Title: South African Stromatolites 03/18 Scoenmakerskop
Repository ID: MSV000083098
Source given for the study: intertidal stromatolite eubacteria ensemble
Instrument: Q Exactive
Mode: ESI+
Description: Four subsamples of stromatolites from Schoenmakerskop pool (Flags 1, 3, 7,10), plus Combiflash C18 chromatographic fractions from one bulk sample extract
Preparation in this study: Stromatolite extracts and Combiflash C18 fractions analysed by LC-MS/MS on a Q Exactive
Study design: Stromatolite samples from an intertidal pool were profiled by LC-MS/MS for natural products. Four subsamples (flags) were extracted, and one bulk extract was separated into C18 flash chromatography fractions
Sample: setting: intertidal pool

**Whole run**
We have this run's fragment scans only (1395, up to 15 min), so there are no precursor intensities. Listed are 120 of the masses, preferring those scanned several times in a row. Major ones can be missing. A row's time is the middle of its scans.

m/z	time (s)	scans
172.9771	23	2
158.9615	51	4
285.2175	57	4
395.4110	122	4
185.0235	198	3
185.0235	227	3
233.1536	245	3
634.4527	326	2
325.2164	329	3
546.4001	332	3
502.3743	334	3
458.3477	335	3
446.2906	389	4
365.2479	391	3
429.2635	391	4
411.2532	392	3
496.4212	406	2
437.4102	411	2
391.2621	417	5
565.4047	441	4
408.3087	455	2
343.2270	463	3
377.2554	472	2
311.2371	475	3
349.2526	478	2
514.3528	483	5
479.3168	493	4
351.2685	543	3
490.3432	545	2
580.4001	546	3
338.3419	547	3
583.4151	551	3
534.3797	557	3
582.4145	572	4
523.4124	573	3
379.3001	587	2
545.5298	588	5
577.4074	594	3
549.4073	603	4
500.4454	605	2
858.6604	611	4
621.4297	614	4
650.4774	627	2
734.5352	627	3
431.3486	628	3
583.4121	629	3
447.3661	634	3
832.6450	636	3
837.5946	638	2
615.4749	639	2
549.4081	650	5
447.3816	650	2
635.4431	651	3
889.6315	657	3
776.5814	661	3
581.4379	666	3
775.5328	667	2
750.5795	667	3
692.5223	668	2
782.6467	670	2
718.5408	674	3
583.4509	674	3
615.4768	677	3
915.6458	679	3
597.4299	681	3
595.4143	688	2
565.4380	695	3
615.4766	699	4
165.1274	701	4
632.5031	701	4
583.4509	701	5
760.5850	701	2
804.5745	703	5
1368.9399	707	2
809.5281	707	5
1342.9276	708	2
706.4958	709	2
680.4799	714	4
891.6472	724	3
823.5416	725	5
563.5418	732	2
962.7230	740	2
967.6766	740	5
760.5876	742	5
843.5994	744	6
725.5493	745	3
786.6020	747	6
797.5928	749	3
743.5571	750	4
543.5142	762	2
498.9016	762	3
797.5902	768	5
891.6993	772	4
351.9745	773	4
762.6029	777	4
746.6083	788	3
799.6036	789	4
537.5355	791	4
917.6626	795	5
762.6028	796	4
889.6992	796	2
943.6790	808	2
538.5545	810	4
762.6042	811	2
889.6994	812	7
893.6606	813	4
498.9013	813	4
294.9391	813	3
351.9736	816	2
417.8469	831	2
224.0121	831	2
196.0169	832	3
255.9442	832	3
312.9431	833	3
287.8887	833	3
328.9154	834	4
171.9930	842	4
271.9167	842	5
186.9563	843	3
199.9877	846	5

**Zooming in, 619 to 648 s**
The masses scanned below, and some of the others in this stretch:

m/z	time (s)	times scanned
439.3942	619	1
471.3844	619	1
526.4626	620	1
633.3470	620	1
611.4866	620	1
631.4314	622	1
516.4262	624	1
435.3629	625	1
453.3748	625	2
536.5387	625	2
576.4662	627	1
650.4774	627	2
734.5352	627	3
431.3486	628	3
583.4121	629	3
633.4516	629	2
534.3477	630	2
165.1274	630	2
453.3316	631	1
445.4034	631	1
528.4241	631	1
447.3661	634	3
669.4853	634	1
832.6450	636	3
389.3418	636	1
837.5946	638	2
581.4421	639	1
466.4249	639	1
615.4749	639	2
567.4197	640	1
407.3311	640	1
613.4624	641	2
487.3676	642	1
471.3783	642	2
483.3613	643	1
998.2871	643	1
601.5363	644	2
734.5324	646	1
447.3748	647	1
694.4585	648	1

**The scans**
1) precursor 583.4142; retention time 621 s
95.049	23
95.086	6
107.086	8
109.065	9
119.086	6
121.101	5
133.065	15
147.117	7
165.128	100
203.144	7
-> The ion is C40H55O3+. Another ion of the same compound would help confirm this. Confidence 0.98.
Peak formulas, by exact mass:
95.049 = C6H7O+
95.086 = C7H11+
107.086 = C8H11+
109.065 = C7H9O+
119.086 = C9H11+
133.065 = C9H9O+
147.117 = C11H15+
165.128 = C11H17O+
203.144 = C14H19O+

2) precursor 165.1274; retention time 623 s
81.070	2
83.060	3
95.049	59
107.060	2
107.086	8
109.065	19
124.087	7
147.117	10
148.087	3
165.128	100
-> The ion is C11H17O+. Confidence 1.00.
Peak formulas, by exact mass:
95.049 = C6H7O+ (C5H10 lost)
107.086 = C8H11+ (C3H6O lost)
109.065 = C7H9O+ (C4H8 lost)
147.117 = C11H15+ (H2O lost)
165.128 = C11H17O+ (precursor)

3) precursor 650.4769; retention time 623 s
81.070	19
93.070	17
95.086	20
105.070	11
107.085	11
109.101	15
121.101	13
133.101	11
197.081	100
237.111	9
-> Candidate ion formulas, none certain: C34H69NO8P+ 0.71; C41H64NO5+ 0.18. If right, neutral C34H68NO8P, [M+H]+. Under C34H69NO8P+: assigned ions: 197.081 C10H13O4+, 109.101 C8H13+, 107.085 C8H11+, 105.070 C8H9+, 95.086 C7H11+, 93.070 C7H9+, 81.070 C6H9+. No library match.

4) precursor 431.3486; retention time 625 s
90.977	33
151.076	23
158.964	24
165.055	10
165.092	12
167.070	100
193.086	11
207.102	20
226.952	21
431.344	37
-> Low-mass fragments fit 165.092 C10H13O2+, 151.076 C9H11O2+. Formula: undetermined. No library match.

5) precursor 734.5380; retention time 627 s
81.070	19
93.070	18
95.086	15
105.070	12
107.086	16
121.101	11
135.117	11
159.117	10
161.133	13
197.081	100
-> Low-mass fragments fit 161.133 C12H17+, 159.117 C12H15+, 135.117 C10H15+, 107.086 C8H11+, 105.070 C8H9+, 95.086 C7H11+, 93.070 C7H9+, 81.070 C6H9+. Candidate ion formulas, none certain: C46H72NO6+ 0.13. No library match.

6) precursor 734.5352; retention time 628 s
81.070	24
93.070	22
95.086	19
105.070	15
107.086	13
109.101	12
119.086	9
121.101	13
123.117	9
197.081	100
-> Candidate ion formulas, none certain: C46H72NO6+ 0.58. Under C46H72NO6+: assigned product ions: 197.081 C10H13O4+, 123.117 C9H15+, 119.086 C9H11+, 109.101 C8H13+, 107.086 C8H11+, 105.070 C8H9+, 95.086 C7H11+, 93.070 C7H9+, 81.070 C6H9+. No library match.

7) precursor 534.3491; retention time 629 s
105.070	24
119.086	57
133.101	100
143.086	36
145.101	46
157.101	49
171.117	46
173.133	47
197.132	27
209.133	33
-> Low-mass fragments fit 173.133 C13H17+, 171.117 C13H15+, 157.101 C12H13+, 145.101 C11H13+, 143.086 C11H11+, 119.086 C9H11+, 105.070 C8H9+. Formula: undetermined. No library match.

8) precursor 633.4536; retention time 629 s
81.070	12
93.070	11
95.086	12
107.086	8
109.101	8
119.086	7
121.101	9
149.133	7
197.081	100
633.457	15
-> Candidate ion formulas, none certain: C41H61O5+ 0.50. If right, neutral C41H60O5, [M+H]+. Under C41H61O5+: fragment formulas: 197.081 C10H13O4+, 149.133 C11H17+, 119.086 C9H11+, 109.101 C8H13+, 107.086 C8H11+, 95.086 C7H11+, 93.070 C7H9+, 81.070 C6H9+. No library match.

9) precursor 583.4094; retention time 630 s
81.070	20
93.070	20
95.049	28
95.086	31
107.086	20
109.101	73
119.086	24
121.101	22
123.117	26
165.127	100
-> Low-mass fragments fit 165.127 C11H17O+, 123.117 C9H15+, 119.086 C9H11+, 109.101 C8H13+, 107.086 C8H11+, 95.086 C7H11+, 95.049 C6H7O+, 93.070 C7H9+, 81.070 C6H9+. Formula: undetermined. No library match.

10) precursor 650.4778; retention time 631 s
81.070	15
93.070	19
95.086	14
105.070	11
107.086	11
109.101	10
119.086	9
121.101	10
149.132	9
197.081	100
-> Candidate ion formulas, none certain: C41H64NO5+ 0.67; C34H69NO8P+ 0.10. Under C41H64NO5+: fragment formulas: 197.081 C10H13O4+, 149.132 C11H17+, 119.086 C9H11+, 109.101 C8H13+, 107.086 C8H11+, 105.070 C8H9+, 95.086 C7H11+, 93.070 C7H9+, 81.070 C6H9+. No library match.

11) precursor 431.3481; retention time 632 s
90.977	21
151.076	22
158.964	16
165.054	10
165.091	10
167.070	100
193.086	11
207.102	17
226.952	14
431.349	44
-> Formula: undetermined. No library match.

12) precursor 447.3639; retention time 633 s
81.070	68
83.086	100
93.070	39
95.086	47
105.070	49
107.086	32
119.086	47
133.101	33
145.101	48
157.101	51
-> Low-mass fragments fit 157.101 C12H13+, 145.101 C11H13+, 119.086 C9H11+, 107.086 C8H11+, 105.070 C8H9+, 95.086 C7H11+, 93.070 C7H9+, 83.086 C6H11+, 81.070 C6H9+. Candidate ion formulas, none certain: C32H47O+ 0.41. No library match.

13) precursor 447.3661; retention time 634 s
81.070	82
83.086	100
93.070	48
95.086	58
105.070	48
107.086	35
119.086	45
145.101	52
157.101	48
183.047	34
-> Low-mass fragments fit 157.101 C12H13+, 145.101 C11H13+, 119.086 C9H11+, 107.086 C8H11+, 105.070 C8H9+, 95.086 C7H11+, 93.070 C7H9+, 83.086 C6H11+, 81.070 C6H9+. Candidate ion formulas, none certain: C29H51OS+ 0.12. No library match.

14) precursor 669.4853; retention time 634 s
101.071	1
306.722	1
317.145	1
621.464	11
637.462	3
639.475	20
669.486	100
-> Precursor loses CH2O to 639.475. Low-mass fragments fit 101.071 C4H9N2O+. Formula: undetermined. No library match.

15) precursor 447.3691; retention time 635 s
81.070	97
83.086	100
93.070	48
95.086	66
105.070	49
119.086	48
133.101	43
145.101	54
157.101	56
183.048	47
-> Candidate ion formulas, none certain: C25H51O6+ 0.56. If right, neutral C25H50O6, [M+H]+. Under C25H51O6+: peaks explained: 157.101 C12H13+, 145.101 C11H13+, 119.086 C9H11+, 105.070 C8H9+, 95.086 C7H11+, 93.070 C7H9+, 83.086 C6H11+, 81.070 C6H9+. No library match.

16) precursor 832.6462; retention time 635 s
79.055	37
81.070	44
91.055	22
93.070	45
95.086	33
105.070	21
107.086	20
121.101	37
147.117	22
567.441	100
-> Lipid: TG 50:10 (C53H82O6, [M+NH4]+). Sum composition; the individual chains are not resolved.
Peak formulas, by exact mass:
79.055 = C6H7+
81.070 = C6H9+
91.055 = C7H7+
93.070 = C7H9+
95.086 = C7H11+
105.070 = C8H9+
107.086 = C8H11+
147.117 = C11H15+
567.441 = C37H59O4+

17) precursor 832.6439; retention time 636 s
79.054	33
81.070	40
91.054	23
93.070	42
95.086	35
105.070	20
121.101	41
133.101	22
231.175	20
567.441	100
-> Level 3: TG 50:10 | C53H82O6 | [M+NH4]+. Sum composition; the individual chains are not resolved.
Peak formulas, by exact mass:
79.054 = C6H7+
81.070 = C6H9+
91.054 = C7H7+
93.070 = C7H9+
95.086 = C7H11+
105.070 = C8H9+
231.175 = C16H23O+
567.441 = C37H59O4+

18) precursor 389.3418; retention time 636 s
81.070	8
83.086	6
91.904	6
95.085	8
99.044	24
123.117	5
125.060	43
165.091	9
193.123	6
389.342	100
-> The ion is C26H45O2+. Confidence 0.92.
Peak formulas, by exact mass:
81.070 = C6H9+
83.086 = C6H11+
95.085 = C7H11+
99.044 = C5H7O2+
123.117 = C9H15+
125.060 = C7H9O2+
165.091 = C10H13O2+
193.123 = C12H17O2+
389.342 = C26H45O2+ (precursor)

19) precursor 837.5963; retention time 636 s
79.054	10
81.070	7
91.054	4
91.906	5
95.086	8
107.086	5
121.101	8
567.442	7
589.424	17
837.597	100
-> Low-mass fragments fit 107.086 C8H11+, 95.086 C7H11+, 91.054 C7H7+, 81.070 C6H9+, 79.054 C6H7+. Possible markers: 91.054 (benzyl or tropylium). Formula: undetermined. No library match.

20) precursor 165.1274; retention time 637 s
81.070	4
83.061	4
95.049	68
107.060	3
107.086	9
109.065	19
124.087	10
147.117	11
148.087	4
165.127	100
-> The ion is C11H17O+. Confidence 1.00.
Peak formulas, by exact mass:
81.070 = C6H9+ (C5H8O lost)
95.049 = C6H7O+ (C5H10 lost)
107.086 = C8H11+ (C3H6O lost)
109.065 = C7H9O+ (C4H8 lost)
147.117 = C11H15+ (H2O lost)
165.127 = C11H17O+ (precursor)

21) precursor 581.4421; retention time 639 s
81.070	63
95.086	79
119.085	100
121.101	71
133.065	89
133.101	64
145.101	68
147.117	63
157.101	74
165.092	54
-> Candidate ion formulas, none certain: C34H61O7+ 0.80. If right, neutral C34H60O7, [M+H]+. Under C34H61O7+: fragments: 165.092 C10H13O2+, 157.101 C12H13+, 147.117 C11H15+, 145.101 C11H13+, 133.065 C9H9O+, 119.085 C9H11+, 95.086 C7H11+, 81.070 C6H9+. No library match.

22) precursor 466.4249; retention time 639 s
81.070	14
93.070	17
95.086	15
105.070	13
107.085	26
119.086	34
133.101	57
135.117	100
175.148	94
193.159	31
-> Likely formula C29H52O3 ([M+NH4]+, ion C29H56NO3+). Confidence 0.78.
Ranked candidates for C29H52O3 [M+NH4]+:
CCCCCCCCCCCCCCCC(=O)OC1CC(C)=C(CCC(C)=O)C(C)(C)C1 (in silico) 0.11
not listed 0.89
Peak formulas, by exact mass:
81.070 = C6H9+
93.070 = C7H9+
95.086 = C7H11+
105.070 = C8H9+
107.085 = C8H11+
119.086 = C9H11+
135.117 = C10H15+
175.148 = C13H19+
193.159 = C13H21O+

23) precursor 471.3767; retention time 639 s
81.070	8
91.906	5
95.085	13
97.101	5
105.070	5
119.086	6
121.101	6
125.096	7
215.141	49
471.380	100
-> Low-mass fragments fit 125.096 C8H13O+, 119.086 C9H11+, 105.070 C8H9+, 97.101 C7H13+, 95.085 C7H11+, 81.070 C6H9+. Formula: undetermined. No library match.

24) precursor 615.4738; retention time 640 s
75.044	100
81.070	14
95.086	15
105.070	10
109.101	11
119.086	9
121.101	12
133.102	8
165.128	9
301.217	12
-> Low-mass fragments fit 165.128 C11H17O+, 119.086 C9H11+, 109.101 C8H13+, 105.070 C8H9+, 95.086 C7H11+, 81.070 C6H9+, 75.044 C3H7O2+. Formula: undetermined. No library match.

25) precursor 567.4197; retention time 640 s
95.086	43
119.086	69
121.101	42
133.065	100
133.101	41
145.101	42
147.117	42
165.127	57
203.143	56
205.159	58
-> Likely formula C40H54O2 ([M+H]+, ion C40H55O2+). Confidence 0.91. Likely class: Prenol lipids.
Ranked candidates for C40H54O2 [M+H]+:
3'-Hydroxyechinenone, CC(C=CC=C(C)C=CC1=C(C)CC(O)CC1(C)C)=CC=CC=C(C)C=CC=C(C)C=CC1=C(C)C(=O)CCC1(C)C 0.17
4'-hydroxyechinenone, CC(C=CC=C(C)C=CC1=C(C)C(=O)CCC1(C)C)=CC=CC=C(C)C=CC=C(C)C=CC1=C(C)C(O)CCC1(C)C 0.10
CC(C=CC=C(C)C=CC1=C(C)C(=O)CCC1(C)C)=CC=CC=C(C)C=CC=C(C)C=CC1=C(C)CCC(O)C1(C)C 0.04
not listed 0.69
Peak formulas, by exact mass:
95.086 = C7H11+
119.086 = C9H11+
133.065 = C9H9O+
145.101 = C11H13+
147.117 = C11H15+
165.127 = C11H17O+
203.143 = C14H19O+
205.159 = C14H21O+

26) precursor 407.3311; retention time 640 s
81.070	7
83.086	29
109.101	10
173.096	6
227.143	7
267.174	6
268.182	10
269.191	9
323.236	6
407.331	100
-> The ion is C29H43O+. Confidence 0.99. Likely class: Steroids and steroid derivatives.
Peak formulas, by exact mass:
81.070 = C6H9+
83.086 = C6H11+
109.101 = C8H13+
173.096 = C12H13O+
227.143 = C16H19O+
267.174 = C19H23O+
268.182 = C19H24O+•
269.191 = C19H25O+
323.236 = C23H31O+ (C6H12 lost)
407.331 = C29H43O+ (precursor)

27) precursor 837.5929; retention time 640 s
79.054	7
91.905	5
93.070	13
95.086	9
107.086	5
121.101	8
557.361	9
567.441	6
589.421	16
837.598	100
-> Low-mass fragments fit 107.086 C8H11+, 95.086 C7H11+, 93.070 C7H9+, 79.054 C6H7+. Formula: undetermined. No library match.

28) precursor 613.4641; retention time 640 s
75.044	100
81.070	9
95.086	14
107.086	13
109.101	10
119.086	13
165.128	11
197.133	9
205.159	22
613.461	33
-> Low-mass fragments fit 165.128 C11H17O+, 119.086 C9H11+, 109.101 C8H13+, 107.086 C8H11+, 95.086 C7H11+, 81.070 C6H9+, 75.044 C3H7O2+. Candidate ion formulas, none certain: C42H61O3+ 0.15. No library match.

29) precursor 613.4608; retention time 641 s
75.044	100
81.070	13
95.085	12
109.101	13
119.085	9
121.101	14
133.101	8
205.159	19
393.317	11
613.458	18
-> Low-mass fragments fit 119.085 C9H11+, 109.101 C8H13+, 95.085 C7H11+, 81.070 C6H9+, 75.044 C3H7O2+. Candidate ion formulas, none certain: C42H61O3+ 0.31. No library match.

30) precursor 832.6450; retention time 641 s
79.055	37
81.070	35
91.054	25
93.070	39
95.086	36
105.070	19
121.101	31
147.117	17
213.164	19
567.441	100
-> triacylglycerol; TG 50:10; C53H82O6; [M+NH4]+.
Peak formulas, by exact mass:
79.055 = C6H7+
81.070 = C6H9+
91.054 = C7H7+
93.070 = C7H9+
95.086 = C7H11+
105.070 = C8H9+
147.117 = C11H15+
213.164 = C16H21+
567.441 = C37H59O4+

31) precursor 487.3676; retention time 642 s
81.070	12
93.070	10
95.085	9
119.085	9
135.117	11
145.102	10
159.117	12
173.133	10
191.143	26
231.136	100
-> Low-mass fragments fit 173.133 C13H17+, 159.117 C12H15+, 145.102 C11H13+, 135.117 C10H15+, 119.085 C9H11+, 95.085 C7H11+, 93.070 C7H9+, 81.070 C6H9+. Formula: undetermined. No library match.

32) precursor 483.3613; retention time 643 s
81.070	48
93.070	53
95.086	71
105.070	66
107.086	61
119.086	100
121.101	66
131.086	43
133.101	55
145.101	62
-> Candidate ion formulas, none certain: C35H47O+ 0.59. Under C35H47O+: fragment formulas: 145.101 C11H13+, 131.086 C10H11+, 119.086 C9H11+, 107.086 C8H11+, 105.070 C8H9+, 95.086 C7H11+, 93.070 C7H9+, 81.070 C6H9+. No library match.

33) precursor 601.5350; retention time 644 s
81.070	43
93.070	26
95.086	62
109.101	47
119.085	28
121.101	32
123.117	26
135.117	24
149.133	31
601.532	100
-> Candidate ion formulas, none certain: C43H69O+ 0.87. If right, neutral C43H68O, [M+H]+. Under C43H69O+: fragments: 149.133 C11H17+, 135.117 C10H15+, 123.117 C9H15+, 119.085 C9H11+, 109.101 C8H13+, 95.086 C7H11+, 93.070 C7H9+, 81.070 C6H9+. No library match.

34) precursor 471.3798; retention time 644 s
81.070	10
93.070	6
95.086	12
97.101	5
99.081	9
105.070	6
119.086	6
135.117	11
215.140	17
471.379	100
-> Low-mass fragments fit 135.117 C10H15+, 119.086 C9H11+, 105.070 C8H9+, 99.081 C6H11O+, 97.101 C7H13+, 95.086 C7H11+, 93.070 C7H9+, 81.070 C6H9+. Formula: undetermined. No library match.

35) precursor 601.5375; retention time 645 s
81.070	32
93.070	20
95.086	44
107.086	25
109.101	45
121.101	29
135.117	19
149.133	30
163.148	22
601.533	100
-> Low-mass fragments fit 163.148 C12H19+, 149.133 C11H17+, 135.117 C10H15+, 109.101 C8H13+, 107.086 C8H11+, 95.086 C7H11+, 93.070 C7H9+, 81.070 C6H9+. Candidate ion formulas, none certain: C40H73OS+ 0.31. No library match.

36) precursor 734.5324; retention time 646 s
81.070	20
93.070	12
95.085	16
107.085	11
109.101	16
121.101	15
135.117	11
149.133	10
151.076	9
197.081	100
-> Candidate ion formulas, none certain: C39H77NO9P+ 0.65; C41H72N3O8+ 0.33. If right, neutral C39H76NO9P, [M+H]+. Under C39H77NO9P+: assigned product ions: 197.081 C10H13O4+, 151.076 C9H11O2+, 149.133 C11H17+, 135.117 C10H15+, 109.101 C8H13+, 107.085 C8H11+, 95.085 C7H11+, 93.070 C7H9+, 81.070 C6H9+. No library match.

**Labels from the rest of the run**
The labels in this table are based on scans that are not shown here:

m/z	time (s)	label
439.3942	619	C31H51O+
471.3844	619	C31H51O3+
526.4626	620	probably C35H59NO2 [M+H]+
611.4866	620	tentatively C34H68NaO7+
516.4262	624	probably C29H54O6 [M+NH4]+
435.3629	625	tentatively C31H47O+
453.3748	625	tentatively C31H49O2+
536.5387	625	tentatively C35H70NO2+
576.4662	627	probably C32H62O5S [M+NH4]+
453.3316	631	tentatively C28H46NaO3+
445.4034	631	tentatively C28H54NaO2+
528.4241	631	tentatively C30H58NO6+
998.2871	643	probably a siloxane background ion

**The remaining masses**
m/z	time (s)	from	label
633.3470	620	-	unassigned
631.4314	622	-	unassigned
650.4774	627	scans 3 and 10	unassigned
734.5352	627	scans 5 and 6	unassigned
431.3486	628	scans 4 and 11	unassigned
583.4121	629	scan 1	probably C40H55O3+
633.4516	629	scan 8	unassigned
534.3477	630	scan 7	unassigned
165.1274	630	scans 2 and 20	C11H17O+
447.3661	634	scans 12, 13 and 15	unassigned
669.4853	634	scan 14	unassigned
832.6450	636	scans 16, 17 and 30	TG 50:10, C53H82O6 [M+NH4]+
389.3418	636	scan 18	C26H45O2+
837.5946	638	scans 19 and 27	unassigned
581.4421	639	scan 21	unassigned
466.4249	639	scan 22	probably C29H52O3 [M+NH4]+
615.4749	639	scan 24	unassigned
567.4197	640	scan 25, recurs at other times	probably C40H54O2 [M+H]+ (perhaps background, or a peak's tail)
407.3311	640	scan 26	C29H43O+
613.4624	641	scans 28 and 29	unassigned
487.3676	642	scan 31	unassigned
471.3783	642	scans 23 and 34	unassigned
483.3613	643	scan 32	unassigned
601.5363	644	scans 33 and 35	unassigned
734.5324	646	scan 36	unassigned
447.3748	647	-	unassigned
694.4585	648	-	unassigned